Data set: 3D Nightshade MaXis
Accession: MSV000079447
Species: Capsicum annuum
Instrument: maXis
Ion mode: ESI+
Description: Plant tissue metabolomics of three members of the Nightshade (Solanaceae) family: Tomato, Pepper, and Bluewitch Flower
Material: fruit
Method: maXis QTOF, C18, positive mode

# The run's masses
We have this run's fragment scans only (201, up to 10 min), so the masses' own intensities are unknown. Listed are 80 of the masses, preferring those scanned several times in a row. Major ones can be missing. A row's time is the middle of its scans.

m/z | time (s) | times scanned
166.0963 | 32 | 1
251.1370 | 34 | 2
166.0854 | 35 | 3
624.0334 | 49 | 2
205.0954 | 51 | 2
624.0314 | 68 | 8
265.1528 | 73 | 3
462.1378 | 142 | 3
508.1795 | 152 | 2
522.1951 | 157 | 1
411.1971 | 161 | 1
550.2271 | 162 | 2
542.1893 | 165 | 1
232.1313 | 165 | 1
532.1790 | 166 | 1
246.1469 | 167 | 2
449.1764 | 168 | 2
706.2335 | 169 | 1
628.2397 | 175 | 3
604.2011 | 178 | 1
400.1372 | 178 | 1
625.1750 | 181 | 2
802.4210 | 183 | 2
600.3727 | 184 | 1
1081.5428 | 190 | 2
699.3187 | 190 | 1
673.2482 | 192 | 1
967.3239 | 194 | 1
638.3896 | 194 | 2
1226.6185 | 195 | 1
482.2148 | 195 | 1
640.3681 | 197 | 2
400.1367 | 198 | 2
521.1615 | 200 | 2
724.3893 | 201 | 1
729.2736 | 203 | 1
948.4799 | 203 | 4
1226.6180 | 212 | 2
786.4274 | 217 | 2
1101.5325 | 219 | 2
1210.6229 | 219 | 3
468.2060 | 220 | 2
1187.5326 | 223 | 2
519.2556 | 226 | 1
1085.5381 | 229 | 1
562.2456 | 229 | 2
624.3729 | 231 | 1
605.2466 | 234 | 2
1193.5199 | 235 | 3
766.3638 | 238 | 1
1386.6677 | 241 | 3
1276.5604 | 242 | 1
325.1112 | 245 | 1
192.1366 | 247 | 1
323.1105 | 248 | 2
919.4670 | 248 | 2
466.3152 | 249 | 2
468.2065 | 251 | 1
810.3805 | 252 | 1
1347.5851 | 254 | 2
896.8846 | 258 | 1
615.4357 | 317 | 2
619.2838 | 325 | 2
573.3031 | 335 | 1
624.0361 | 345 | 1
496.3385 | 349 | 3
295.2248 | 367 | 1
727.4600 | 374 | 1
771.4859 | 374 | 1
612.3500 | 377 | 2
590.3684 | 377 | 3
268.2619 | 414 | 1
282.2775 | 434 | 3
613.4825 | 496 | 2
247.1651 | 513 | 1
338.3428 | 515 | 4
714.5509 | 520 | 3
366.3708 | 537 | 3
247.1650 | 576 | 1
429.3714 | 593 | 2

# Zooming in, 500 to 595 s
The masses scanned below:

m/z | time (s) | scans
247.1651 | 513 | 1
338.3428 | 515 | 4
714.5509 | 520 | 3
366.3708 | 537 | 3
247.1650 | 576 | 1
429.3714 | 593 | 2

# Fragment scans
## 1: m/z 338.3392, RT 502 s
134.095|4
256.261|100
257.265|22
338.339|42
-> Ion formula probably C22H44NO+. Confidence 0.72. Likely class: Fatty Acyls.
Peaks:
256.261 C16H34NO+
338.339 C22H44NO+ precursor
Candidates for C22H43NO [M+H]+, with the chance of each:
N-cyclohexylhexadecanamide, CCCCCCCCCCCCCCCC(=O)NC1CCCCC1 (33%)
none of these (67%)

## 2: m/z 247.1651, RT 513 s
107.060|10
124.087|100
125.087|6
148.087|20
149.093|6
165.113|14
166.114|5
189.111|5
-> Ion formula probably C12H19N6+. Confidence 0.74.
Peaks:
107.060 C6H7N2+
124.087 C6H10N3+
148.087 C8H10N3+
165.113 C8H13N4+
189.111 C10H13N4+

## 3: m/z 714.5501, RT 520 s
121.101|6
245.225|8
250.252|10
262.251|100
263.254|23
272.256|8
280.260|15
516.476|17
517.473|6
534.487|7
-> Tentatively the lipid HexCer 34:2;O3 (C40H75NO9, [M+H]+). Confidence 0.53.
Peaks:
121.101 C9H13+
245.225 C18H29+
250.252 C17H32N+
262.251 C18H32N+
272.256 C16H34NO2+
280.260 C18H34NO+
516.476 C34H62NO2+
517.473 C38H61+
534.487 C34H64NO3+

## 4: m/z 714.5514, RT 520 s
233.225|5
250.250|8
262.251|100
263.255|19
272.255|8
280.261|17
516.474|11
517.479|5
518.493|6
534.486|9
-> Tentatively the lipid HexCer 34:2;O3 (C40H75NO9, [M+H]+). Confidence 0.53.
Peaks:
233.225 C17H29+
250.250 C17H32N+
262.251 C18H32N+
272.255 C16H34NO2+
280.261 C18H34NO+
516.474 C34H62NO2+
517.479 C31H65O5+
518.493 C34H64NO2+
534.486 C34H64NO3+

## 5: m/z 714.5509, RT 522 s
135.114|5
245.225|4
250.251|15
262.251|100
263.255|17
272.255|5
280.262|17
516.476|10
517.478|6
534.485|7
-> Tentatively the lipid HexCer 34:2;O3 (C40H75NO9, [M+H]+). Confidence 0.53.
Peaks:
250.251 C17H32N+
262.251 C18H32N+
272.255 C16H34NO2+
280.262 C18H34NO+
516.476 C34H62NO2+
534.485 C34H64NO3+

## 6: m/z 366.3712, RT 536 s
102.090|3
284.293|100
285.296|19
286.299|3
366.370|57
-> Likely N-cyclohexyloctadecanamide, CCCCCCCCCCCCCCCCCC(=O)NC1CCCCC1 or a close isomer (C24H47NO, [M+H]+). Confidence 0.78. Likely class: Fatty Acyls.
Peaks:
284.293 C18H38NO+
366.370 C24H48NO+ precursor

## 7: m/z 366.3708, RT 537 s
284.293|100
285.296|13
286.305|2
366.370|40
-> [M+H]+ of C24H47NO; a weak lead is N-cyclohexyloctadecanamide, CCCCCCCCCCCCCCCCCC(=O)NC1CCCCC1 or something close to it. Confidence 0.66.
Peaks:
284.293 C18H38NO+
366.370 C24H48NO+ precursor

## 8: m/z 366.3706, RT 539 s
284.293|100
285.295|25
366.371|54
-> [M+H]+ of C24H47NO; a weak lead is N-cyclohexyloctadecanamide, CCCCCCCCCCCCCCCCCC(=O)NC1CCCCC1 or something close to it. Confidence 0.66.
Peaks:
284.293 C18H38NO+
366.371 C24H48NO+ precursor

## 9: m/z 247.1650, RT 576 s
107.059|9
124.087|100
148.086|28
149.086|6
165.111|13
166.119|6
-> Ion formula probably C12H19N6+. Confidence 0.74.
Peaks:
107.059 C6H7N2+
124.087 C6H10N3+
148.086 C8H10N3+

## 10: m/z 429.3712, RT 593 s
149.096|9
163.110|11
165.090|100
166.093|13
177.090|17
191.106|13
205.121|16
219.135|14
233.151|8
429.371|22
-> Ion C29H49O2+, likely [M+H]+ of C29H48O2; structure open. Confidence 0.73. Likely class: Prenol lipids.
Peaks:
149.096 C10H13O+
163.110 C11H15O+
165.090 C10H13O2+
177.090 C11H13O2+
191.106 C12H15O2+
205.121 C13H17O2+
219.135 C14H19O2+
233.151 C15H21O2+
429.371 C29H49O2+ precursor

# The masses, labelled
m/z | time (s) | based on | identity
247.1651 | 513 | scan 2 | tentatively C12H19N6+
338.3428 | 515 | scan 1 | tentatively C22H44NO+
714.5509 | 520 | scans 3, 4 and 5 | tentatively HexCer 34:2;O3, C40H75NO9 [M+H]+
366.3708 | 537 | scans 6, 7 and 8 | likely N-cyclohexyloctadecanamide or an isomer, C24H47NO [M+H]+, usually a lab contaminant
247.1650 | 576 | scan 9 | tentatively C12H19N6+
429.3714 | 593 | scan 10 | probably C29H48O2 [M+H]+